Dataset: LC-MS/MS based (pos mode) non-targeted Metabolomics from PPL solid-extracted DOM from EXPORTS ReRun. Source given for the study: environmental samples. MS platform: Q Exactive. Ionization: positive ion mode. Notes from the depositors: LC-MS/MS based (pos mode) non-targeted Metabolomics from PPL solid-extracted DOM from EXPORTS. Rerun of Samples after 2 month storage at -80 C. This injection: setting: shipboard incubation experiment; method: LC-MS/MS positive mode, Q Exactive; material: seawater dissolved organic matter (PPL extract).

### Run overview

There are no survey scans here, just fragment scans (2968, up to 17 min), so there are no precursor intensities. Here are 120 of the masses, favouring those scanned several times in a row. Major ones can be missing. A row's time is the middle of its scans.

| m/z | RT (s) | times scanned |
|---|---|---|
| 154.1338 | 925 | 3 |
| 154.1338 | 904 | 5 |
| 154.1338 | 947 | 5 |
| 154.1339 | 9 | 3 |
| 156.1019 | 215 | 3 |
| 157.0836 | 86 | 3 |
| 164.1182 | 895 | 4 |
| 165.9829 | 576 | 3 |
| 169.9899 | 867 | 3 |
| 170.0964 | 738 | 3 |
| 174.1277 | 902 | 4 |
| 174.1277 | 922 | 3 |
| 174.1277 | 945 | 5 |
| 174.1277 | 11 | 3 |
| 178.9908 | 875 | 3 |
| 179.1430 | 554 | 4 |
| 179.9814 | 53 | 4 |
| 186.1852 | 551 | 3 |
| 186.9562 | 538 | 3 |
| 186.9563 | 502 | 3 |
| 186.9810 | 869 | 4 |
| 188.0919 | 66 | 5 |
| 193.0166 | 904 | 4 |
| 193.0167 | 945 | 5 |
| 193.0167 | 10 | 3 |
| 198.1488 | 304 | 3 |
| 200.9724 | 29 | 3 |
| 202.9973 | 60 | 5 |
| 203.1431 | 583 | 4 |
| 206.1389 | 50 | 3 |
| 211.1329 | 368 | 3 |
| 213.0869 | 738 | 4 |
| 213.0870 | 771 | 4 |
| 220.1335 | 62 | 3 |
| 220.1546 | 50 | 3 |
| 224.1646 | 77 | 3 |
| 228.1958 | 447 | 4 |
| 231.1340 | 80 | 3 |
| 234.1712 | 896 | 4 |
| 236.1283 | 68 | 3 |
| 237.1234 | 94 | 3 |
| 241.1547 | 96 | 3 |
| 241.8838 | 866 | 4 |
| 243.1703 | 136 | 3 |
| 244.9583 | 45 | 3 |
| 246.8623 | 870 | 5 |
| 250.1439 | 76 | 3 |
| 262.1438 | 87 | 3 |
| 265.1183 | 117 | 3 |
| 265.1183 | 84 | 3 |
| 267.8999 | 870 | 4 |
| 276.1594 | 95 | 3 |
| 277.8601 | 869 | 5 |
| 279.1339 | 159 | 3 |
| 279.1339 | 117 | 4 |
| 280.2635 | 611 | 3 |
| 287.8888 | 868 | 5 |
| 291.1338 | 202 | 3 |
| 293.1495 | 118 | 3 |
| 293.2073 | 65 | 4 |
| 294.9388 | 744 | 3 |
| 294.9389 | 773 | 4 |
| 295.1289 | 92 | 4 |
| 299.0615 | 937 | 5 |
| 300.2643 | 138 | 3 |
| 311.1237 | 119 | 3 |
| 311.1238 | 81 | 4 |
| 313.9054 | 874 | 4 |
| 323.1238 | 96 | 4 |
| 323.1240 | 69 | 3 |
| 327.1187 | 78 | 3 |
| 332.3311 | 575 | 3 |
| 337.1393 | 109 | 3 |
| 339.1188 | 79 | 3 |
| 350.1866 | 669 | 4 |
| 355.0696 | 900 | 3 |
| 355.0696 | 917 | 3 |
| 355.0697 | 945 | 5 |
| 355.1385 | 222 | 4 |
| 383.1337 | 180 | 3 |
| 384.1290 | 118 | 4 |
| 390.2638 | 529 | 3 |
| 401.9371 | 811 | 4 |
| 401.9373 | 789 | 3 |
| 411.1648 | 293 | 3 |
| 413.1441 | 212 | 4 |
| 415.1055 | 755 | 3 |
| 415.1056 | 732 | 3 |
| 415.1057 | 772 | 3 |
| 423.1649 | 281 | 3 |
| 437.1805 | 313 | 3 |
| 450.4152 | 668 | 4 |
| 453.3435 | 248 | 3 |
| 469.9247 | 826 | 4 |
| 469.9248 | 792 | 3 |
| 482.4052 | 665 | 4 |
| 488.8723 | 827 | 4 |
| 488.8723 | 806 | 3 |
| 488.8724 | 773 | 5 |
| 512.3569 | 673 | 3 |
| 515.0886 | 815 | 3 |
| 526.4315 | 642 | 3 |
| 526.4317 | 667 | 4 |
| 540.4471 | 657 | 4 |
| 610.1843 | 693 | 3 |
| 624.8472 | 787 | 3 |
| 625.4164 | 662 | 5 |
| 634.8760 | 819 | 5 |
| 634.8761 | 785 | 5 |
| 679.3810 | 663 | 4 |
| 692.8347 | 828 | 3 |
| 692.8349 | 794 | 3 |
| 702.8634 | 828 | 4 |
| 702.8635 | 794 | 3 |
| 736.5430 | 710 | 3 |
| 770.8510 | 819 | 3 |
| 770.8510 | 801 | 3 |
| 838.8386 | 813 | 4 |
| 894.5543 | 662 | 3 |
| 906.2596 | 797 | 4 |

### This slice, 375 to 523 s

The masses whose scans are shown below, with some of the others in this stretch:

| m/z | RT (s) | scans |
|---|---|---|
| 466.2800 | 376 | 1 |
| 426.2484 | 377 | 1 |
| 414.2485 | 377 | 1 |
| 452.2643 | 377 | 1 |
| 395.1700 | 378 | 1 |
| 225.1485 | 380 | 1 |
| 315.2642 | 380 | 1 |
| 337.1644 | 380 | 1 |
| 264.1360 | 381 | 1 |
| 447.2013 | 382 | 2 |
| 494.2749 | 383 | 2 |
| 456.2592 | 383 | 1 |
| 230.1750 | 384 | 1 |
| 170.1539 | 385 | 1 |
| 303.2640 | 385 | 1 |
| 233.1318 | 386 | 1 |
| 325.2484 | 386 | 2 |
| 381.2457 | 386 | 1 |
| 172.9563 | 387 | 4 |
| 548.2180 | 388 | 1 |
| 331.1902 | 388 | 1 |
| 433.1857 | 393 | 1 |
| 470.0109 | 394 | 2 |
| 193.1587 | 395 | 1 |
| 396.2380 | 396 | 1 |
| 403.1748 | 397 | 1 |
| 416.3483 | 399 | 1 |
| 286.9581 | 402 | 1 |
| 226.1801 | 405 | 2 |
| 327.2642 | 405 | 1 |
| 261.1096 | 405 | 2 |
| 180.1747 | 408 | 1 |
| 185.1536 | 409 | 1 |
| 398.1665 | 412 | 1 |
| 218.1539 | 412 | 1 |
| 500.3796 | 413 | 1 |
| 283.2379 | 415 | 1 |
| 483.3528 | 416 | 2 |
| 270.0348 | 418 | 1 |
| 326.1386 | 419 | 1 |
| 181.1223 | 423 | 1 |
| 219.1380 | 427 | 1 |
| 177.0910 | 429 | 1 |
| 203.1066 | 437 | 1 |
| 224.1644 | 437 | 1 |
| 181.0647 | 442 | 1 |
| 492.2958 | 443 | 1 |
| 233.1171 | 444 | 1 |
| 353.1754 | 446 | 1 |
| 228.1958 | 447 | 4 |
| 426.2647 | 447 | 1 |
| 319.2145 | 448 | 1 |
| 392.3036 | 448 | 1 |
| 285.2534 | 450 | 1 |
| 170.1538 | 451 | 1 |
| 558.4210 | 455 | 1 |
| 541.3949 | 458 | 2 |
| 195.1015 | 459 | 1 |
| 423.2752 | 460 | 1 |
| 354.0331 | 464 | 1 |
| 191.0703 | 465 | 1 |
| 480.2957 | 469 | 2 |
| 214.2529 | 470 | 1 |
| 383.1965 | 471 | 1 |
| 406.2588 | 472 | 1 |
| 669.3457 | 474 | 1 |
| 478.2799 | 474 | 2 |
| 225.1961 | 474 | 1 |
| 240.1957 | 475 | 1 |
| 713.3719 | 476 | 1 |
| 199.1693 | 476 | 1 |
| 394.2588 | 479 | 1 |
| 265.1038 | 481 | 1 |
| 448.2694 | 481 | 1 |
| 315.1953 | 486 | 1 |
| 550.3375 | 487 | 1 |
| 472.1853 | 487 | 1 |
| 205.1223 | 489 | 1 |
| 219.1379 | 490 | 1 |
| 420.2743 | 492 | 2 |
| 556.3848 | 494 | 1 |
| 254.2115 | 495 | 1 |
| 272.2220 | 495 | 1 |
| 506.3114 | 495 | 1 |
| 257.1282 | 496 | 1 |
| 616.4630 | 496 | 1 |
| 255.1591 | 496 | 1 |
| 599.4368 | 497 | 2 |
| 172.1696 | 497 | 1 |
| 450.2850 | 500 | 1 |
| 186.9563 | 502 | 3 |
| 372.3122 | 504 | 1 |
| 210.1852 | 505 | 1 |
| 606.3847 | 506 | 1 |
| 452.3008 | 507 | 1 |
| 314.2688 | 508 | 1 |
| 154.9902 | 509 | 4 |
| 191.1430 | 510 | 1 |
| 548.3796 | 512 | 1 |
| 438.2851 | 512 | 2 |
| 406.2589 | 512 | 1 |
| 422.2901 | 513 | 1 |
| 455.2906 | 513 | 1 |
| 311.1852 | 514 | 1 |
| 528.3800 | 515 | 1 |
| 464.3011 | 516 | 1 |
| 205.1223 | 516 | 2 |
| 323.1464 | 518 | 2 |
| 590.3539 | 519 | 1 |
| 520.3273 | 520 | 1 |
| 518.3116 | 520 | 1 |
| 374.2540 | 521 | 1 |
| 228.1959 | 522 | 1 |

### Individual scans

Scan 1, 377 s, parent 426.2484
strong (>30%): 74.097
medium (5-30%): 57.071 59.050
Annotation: Low-mass fragments fit 74.097 C4H12N+. Tentative formulas, best first: C22H36NO7+ 0.19. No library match.

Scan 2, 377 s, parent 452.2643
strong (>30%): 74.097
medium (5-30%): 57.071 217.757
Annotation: Low-mass fragments fit 74.097 C4H12N+. Tentative formulas, best first: C24H38NO7+ 0.36. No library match.

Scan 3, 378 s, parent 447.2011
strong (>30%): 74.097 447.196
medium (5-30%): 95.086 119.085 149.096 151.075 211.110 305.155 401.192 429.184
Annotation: Tentative composition C24H31O8+.

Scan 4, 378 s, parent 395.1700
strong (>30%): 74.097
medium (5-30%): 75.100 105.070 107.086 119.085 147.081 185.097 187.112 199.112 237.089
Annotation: Tentative composition C20H27O8+. Much of the strong signal is not assigned to this ion.

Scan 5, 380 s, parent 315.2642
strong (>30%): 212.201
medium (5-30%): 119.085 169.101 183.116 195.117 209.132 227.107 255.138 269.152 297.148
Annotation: Composition C17H35N2O3+; not identified further. Much of the strong signal is not assigned to this ion.

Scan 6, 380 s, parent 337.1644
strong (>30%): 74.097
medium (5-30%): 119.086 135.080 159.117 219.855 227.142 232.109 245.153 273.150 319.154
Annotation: Ion C18H25O6+, likely [M+H]+ of C18H24O6; structure open.
Peaks:
m/z 119.086 C9H11+
m/z 135.080 C9H11O+
m/z 159.117 C12H15+
m/z 232.109 C14H16O3+•
m/z 273.150 C17H21O3+

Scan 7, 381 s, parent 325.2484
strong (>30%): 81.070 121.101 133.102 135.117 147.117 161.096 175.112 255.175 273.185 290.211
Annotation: Composition C18H33N2O3+; not identified further. A better scan would help confirm this.
Peaks:
m/z 81.070 C6H9+
m/z 121.101 C9H13+
m/z 133.102 C10H13+
m/z 135.117 C10H15+
m/z 147.117 C11H15+
m/z 161.096 C11H13O+
m/z 175.112 C12H15O+

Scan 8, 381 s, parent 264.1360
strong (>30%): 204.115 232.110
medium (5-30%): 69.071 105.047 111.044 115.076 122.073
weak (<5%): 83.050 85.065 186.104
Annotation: Tentative composition C12H23ClNO3+.
Peaks:
m/z 69.071 C5H9+
m/z 105.047 C5H10Cl+
m/z 111.044 C6H7O2+
m/z 115.076 C6H11O2+
m/z 122.073 C5H13ClN+
m/z 204.115 C10H19ClNO+
m/z 232.110 C11H19ClNO2+

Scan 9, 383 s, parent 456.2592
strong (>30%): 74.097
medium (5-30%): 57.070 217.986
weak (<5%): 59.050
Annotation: Low-mass fragments fit 74.097 C4H12N+, 57.070 C4H9+. No formula scored well. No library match.

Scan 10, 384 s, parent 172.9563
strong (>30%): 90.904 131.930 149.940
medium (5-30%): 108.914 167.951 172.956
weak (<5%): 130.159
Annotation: Reads as inorganic or metal-containing ion.

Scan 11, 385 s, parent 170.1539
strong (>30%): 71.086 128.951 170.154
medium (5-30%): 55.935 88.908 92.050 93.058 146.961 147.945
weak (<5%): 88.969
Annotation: Composition C10H20NO+; not identified further. Possibly formed in the source.

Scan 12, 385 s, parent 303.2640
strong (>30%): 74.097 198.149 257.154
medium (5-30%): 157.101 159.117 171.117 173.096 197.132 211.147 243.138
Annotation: Composition C16H35N2O3+; not identified further. This ion alone may not settle the call. Much of the strong signal is not assigned to this ion.

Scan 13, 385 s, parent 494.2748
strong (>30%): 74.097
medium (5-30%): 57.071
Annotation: Composition C26H40NO8+; not identified further. A better scan would help confirm this.
Peaks:
m/z 57.071 C4H9+
m/z 74.097 C4H12N+

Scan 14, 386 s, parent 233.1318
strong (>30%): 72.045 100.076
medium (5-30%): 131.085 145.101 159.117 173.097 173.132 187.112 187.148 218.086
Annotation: Tentative composition C18H17+. This spectrum alone may not be enough to confirm it. Much of the strong signal is not assigned to this ion.

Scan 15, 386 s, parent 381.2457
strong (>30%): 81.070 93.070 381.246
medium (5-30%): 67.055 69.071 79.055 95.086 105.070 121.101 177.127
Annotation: Low-mass fragments fit 121.101 C9H13+, 105.070 C8H9+, 95.086 C7H11+, 93.070 C7H9+, 81.070 C6H9+, 79.055 C6H7+. No formula scored well. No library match.

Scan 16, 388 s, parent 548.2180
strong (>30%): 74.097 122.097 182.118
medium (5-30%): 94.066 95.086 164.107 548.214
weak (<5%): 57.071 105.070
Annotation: Tentative formulas, best first: C20H38NO16+ 0.64; C33H30N3O5+ 0.18; C24H40NO9P2+ 0.12. If C20H38NO16+: fragments: 182.118 C10H16NO2+, 164.107 C10H14NO+, 122.097 C8H12N+, 95.086 C7H11+, 94.066 C6H8N+, 74.097 C4H12N+, 57.071 C4H9+. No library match.

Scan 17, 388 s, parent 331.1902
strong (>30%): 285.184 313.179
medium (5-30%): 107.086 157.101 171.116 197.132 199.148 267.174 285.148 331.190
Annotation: Composition C20H27O4+; not identified further.

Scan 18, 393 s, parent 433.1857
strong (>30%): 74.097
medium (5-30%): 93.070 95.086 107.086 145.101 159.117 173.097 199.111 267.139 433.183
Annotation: Tentative composition C23H29O8+.

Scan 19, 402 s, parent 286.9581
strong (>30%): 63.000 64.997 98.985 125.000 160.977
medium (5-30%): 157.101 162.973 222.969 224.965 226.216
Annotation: No formula scored well. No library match.

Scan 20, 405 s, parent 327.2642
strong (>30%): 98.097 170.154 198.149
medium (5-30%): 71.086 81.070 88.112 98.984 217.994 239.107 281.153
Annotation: Ion C18H35N2O3+, likely [M+H]+ of C18H34N2O3; structure open.
Peaks:
m/z 71.086 C5H11+
m/z 81.070 C6H9+
m/z 88.112 C5H14N+
m/z 98.097 C6H12N+
m/z 170.154 C10H20NO+
m/z 198.149 C11H20NO2+

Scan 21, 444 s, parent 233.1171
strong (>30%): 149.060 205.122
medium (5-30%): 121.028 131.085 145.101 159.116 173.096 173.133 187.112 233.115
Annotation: Ion C14H17O3+, likely [M+H-H2O]+ of C14H18O4; structure open. Likely class: Organooxygen compounds. A better scan would help confirm this.
Peaks:
m/z 121.028 C7H5O2+
m/z 131.085 C10H11+
m/z 145.101 C11H13+
m/z 149.060 C9H9O2+
m/z 159.116 C12H15+
m/z 173.096 C12H13O+
m/z 187.112 C13H15O+
m/z 205.122 C13H17O2+
m/z 233.115 C14H17O3+ (precursor)
Ranked candidates for C14H18O4 [M+H-H2O]+:
6-(4-ethoxyphenyl)-6-oxohexanoic acid, CCOc1ccc(C(=O)CCCCC(=O)O)cc1 8%
5-(4-ethoxyphenyl)-3-methyl-5-oxopentanoic acid, CCOc1ccc(C(=O)CC(C)CC(=O)O)cc1 3%
something else 89%

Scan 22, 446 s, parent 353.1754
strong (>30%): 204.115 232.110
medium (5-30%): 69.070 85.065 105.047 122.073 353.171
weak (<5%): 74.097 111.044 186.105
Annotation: Ion C16H31Cl2N2O2+, likely [M+H]+ of C16H30Cl2N2O2; structure open.
Peaks:
m/z 69.070 C5H9+
m/z 85.065 C5H9O+
m/z 105.047 C5H10Cl+
m/z 122.073 C5H13ClN+
m/z 186.105 C10H17ClN+
m/z 204.115 C10H19ClNO+
m/z 232.110 C11H19ClNO2+
Ranked candidates for C16H30Cl2N2O2 [M+H]+:
O=C(CCCCC(=O)NCCCCCCl)NCCCCCCl (in silico) 14%
something else 86%

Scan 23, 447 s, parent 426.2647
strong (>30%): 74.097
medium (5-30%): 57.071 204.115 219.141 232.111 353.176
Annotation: Low-mass fragments fit 74.097 C4H12N+. Tentative formulas, best first: C26H36NO4+ 0.40. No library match.

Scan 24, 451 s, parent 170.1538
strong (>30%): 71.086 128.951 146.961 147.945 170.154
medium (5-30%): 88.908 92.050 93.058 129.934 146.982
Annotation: Tentative composition C10H20NO+.

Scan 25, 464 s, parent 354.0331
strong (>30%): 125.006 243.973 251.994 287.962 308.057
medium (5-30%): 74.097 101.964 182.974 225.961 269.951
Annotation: Reads as inorganic or metal-containing ion.

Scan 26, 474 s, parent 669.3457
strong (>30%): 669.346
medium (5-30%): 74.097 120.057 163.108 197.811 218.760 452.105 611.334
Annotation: Composition C32H54NaO13+; not identified further. This ion alone may not settle the call.

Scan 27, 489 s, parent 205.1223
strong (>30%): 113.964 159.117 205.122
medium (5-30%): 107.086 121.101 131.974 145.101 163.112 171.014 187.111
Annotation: Composition C13H17O2+; not identified further.
Peaks:
m/z 107.086 C8H11+
m/z 121.101 C9H13+
m/z 145.101 C11H13+
m/z 159.117 C12H15+
m/z 163.112 C11H15O+
m/z 187.111 C13H15O+
m/z 205.122 C13H17O2+ (precursor)

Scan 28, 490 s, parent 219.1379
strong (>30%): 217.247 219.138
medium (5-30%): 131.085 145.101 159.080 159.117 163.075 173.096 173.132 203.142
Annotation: Composition C14H19O2+; not identified further.
Peaks:
m/z 131.085 C10H11+
m/z 145.101 C11H13+
m/z 159.080 C11H11O+
m/z 159.117 C12H15+
m/z 163.075 C10H11O2+
m/z 173.096 C12H13O+
m/z 173.132 C13H17+
m/z 219.138 C14H19O2+ (precursor)

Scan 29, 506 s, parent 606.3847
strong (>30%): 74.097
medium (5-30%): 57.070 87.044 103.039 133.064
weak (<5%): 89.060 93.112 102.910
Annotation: Tentative composition C30H56NO11+. A better scan would help confirm this.
Peaks:
m/z 57.070 C4H9+
m/z 87.044 C4H7O2+
m/z 89.060 C4H9O2+
m/z 103.039 C4H7O3+
m/z 133.064 C9H9O+

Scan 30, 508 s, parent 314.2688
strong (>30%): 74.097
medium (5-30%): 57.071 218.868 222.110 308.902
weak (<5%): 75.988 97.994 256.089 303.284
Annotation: Ion C18H36NO3+, likely [M+H]+ of C18H35NO3; structure open.
Peaks:
m/z 57.071 C4H9+
m/z 74.097 C4H12N+

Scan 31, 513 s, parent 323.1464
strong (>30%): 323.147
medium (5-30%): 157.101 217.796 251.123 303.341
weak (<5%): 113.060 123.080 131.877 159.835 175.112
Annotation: Tentative composition C15H24NaO6+. A better scan would help confirm this.

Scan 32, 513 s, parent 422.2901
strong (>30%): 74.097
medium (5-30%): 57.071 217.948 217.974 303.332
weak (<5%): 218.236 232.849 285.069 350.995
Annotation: Tentative composition C24H40NO5+. A better scan would help confirm this.
Peaks:
m/z 57.071 C4H9+
m/z 74.097 C4H12N+

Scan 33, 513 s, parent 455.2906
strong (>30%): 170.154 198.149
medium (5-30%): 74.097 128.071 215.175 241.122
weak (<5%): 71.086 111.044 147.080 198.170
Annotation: Tentative composition C27H39N2O4+.
Peaks:
m/z 74.097 C4H12N+
m/z 111.044 C6H7O2+
m/z 128.071 C6H10NO2+
m/z 147.080 C10H11O+
m/z 170.154 C10H20NO+
m/z 198.149 C11H20NO2+
m/z 215.175 C11H23N2O2+

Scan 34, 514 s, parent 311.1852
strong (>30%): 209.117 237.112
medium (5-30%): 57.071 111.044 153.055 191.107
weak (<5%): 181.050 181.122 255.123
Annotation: Ion C17H27O5+, likely [M+H]+ of C17H26O5; structure open.
Peaks:
m/z 57.071 C4H9+
m/z 111.044 C6H7O2+
m/z 153.055 C8H9O3+
m/z 181.050 C9H9O4+
m/z 191.107 C12H15O2+
m/z 209.117 C12H17O3+
m/z 237.112 C13H17O4+
m/z 255.123 C13H19O5+

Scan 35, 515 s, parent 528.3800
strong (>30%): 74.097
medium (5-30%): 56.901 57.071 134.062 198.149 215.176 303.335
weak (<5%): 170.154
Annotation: Low-mass fragments fit 74.097 C4H12N+. Tentative formulas, best first: C31H50N3O4+ 0.27. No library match.

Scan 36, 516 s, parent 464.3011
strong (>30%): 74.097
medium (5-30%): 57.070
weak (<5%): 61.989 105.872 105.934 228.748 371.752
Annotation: Composition C26H42NO6+; not identified further. A better scan would help confirm this.
Peaks:
m/z 57.070 C4H9+

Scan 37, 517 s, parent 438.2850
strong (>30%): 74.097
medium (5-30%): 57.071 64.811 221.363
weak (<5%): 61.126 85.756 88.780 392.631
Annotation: Tentative composition C24H40NO6+. A better scan would help confirm this.
Peaks:
m/z 57.071 C4H9+
m/z 74.097 C4H12N+

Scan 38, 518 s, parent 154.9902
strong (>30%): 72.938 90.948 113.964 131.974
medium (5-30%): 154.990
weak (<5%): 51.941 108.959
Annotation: Reads as inorganic or metal-containing ion.

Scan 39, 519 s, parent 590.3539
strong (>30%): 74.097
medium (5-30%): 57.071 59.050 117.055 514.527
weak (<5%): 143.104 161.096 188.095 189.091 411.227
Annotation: Low-mass fragments fit 117.055 C5H9O3+, 74.097 C4H12N+, 59.050 C3H7O+. No formula scored well. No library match.

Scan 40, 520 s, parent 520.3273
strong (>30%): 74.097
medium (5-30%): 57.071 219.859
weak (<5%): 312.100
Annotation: Low-mass fragments fit 74.097 C4H12N+. Tentative formulas, best first: C29H46NO7+ 0.20. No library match.

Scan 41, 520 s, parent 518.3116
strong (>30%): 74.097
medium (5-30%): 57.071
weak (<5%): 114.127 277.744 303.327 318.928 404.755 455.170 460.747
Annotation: Low-mass fragments fit 74.097 C4H12N+. Tentative formulas, best first: C29H44NO7+ 0.12. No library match.

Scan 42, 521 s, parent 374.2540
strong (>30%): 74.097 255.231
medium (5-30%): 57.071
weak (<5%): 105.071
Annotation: Tentative composition C19H36NO6+.
Peaks:
m/z 57.071 C4H9+
m/z 74.097 C4H12N+

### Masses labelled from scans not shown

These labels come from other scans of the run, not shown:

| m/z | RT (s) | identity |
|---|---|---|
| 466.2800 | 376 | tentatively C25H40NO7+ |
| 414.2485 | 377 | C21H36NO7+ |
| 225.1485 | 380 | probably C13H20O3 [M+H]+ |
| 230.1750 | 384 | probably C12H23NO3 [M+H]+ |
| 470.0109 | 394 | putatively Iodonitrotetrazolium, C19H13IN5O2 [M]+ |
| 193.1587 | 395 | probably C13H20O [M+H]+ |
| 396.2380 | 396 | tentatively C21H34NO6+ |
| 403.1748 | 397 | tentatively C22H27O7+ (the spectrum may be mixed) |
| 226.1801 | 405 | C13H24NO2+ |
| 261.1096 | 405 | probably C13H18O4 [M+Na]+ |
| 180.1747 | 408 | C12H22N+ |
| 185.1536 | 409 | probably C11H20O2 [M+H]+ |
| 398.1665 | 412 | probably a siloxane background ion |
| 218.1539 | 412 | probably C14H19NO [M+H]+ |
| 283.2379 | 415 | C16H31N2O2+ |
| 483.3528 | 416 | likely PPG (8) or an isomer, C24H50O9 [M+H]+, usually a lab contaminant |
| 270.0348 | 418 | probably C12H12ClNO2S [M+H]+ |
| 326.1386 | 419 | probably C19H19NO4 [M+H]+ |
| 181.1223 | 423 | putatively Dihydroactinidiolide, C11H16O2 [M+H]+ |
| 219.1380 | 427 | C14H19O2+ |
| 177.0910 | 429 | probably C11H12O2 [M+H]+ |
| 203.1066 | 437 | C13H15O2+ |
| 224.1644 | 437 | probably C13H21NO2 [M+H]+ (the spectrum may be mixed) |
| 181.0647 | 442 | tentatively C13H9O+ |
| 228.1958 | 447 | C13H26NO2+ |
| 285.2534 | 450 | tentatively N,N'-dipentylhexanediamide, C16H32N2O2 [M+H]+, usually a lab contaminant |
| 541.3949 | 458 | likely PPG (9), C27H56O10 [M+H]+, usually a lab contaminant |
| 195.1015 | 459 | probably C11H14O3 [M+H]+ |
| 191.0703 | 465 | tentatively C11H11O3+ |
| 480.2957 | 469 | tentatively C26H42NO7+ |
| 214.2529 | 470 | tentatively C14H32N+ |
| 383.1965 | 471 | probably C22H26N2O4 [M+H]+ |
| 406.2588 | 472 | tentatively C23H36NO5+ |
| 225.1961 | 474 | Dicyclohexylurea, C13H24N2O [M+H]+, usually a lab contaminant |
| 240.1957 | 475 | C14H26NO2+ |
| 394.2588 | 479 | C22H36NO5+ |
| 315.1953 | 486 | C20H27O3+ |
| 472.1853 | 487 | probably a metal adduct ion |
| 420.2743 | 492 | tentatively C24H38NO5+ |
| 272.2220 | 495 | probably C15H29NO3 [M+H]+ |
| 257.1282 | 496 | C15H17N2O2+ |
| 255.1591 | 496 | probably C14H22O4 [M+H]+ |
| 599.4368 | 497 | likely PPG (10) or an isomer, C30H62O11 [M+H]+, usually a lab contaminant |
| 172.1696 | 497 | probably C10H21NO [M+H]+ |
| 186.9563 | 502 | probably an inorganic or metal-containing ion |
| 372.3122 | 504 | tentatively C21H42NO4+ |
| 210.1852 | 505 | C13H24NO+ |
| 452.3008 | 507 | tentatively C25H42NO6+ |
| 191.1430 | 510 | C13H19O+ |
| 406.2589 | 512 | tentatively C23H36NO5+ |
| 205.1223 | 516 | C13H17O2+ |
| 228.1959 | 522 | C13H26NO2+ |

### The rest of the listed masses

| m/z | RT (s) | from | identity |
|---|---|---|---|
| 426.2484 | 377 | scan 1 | unlabelled |
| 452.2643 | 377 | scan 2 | unlabelled |
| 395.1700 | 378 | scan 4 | tentatively C20H27O8+ (the spectrum may be mixed) |
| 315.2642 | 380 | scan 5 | probably C17H35N2O3+ (the spectrum may be mixed) |
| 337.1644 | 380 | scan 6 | probably C18H24O6 [M+H]+ |
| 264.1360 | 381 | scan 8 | tentatively C12H23ClNO3+ |
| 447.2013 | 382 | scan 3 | tentatively C24H31O8+ |
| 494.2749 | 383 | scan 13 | probably C26H40NO8+ |
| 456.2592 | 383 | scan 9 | unlabelled |
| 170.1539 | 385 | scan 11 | probably C10H20NO+ |
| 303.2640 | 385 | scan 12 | probably C16H35N2O3+ (the spectrum may be mixed) |
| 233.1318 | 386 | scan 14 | tentatively C18H17+ (the spectrum may be mixed) |
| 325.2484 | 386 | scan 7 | probably C18H33N2O3+ |
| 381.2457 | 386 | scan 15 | unlabelled |
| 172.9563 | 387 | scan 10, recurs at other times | probably an inorganic or metal-containing ion (perhaps background, or a peak's tail) |
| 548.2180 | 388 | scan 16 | unlabelled |
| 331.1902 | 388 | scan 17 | probably C20H27O4+ |
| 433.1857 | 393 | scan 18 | tentatively C23H29O8+ |
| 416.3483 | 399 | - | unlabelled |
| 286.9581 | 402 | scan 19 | unlabelled |
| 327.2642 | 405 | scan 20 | probably C18H34N2O3 [M+H]+ |
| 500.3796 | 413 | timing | probably [M+NH4]+ of the molecule that gives 483.3528 (likely PPG (8) or an isomer), usually a lab contaminant |
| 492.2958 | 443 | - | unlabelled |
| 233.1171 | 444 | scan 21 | probably C14H18O4 [M+H-H2O]+ |
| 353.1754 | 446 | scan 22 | probably C16H30Cl2N2O2 [M+H]+ |
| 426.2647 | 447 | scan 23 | unlabelled |
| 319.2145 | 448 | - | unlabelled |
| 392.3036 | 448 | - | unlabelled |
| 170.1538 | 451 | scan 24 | tentatively C10H20NO+ |
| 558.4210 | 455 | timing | probably [M+NH4]+ of the molecule that gives 541.3949 (likely PPG (9)), usually a lab contaminant |
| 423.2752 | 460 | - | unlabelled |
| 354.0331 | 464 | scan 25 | probably an inorganic or metal-containing ion |
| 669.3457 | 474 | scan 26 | probably C32H54NaO13+ |
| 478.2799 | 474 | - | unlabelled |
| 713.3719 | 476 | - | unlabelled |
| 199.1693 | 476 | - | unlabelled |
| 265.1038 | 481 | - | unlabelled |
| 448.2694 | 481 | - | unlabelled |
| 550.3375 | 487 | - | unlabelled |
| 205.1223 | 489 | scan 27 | C13H17O2+ |
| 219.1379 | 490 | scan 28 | C14H19O2+ |
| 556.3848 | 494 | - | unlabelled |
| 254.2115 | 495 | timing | probably [M+H-H2O]+ of the molecule that gives 272.2220 (C15H29NO3) |
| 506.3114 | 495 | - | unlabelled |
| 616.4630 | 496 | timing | probably [M+NH4]+ of the molecule that gives 599.4368 (likely PPG (10) or an isomer), usually a lab contaminant |
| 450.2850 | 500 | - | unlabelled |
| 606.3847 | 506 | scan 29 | tentatively C30H56NO11+ |
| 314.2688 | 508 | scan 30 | probably C18H35NO3 [M+H]+ |
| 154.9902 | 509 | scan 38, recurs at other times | probably an inorganic or metal-containing ion (perhaps background, or a peak's tail) |
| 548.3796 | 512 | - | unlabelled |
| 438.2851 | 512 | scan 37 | tentatively C24H40NO6+ |
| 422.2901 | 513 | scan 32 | tentatively C24H40NO5+ |
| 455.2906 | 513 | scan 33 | tentatively C27H39N2O4+ |
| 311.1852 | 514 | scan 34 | probably C17H26O5 [M+H]+ |
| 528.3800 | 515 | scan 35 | unlabelled |
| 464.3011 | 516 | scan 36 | probably C26H42NO6+ |
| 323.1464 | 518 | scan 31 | tentatively C15H24NaO6+ |
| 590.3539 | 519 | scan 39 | unlabelled |
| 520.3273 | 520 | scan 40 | unlabelled |
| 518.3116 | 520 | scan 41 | unlabelled |
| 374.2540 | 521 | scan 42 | tentatively C19H36NO6+ |

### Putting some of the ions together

- At 416 s, 2 masses probably come from one molecule, likely PPG (8) or an isomer (C24H50O9), usually a lab contaminant: 483.3528 [M+H]+ and 500.3796 [M+NH4]+.
- At 458 s, 2 masses probably come from one molecule, likely PPG (9) (C27H56O10), usually a lab contaminant: 541.3949 [M+H]+ and 558.4210 [M+NH4]+.
- At 495 s, 2 masses probably come from one molecule, C15H29NO3: 272.2220 [M+H]+ and 254.2115 [M+H-H2O]+.
- At 497 s, 2 masses probably come from one molecule, likely PPG (10) or an isomer (C30H62O11), usually a lab contaminant: 599.4368 [M+H]+ and 616.4630 [M+NH4]+.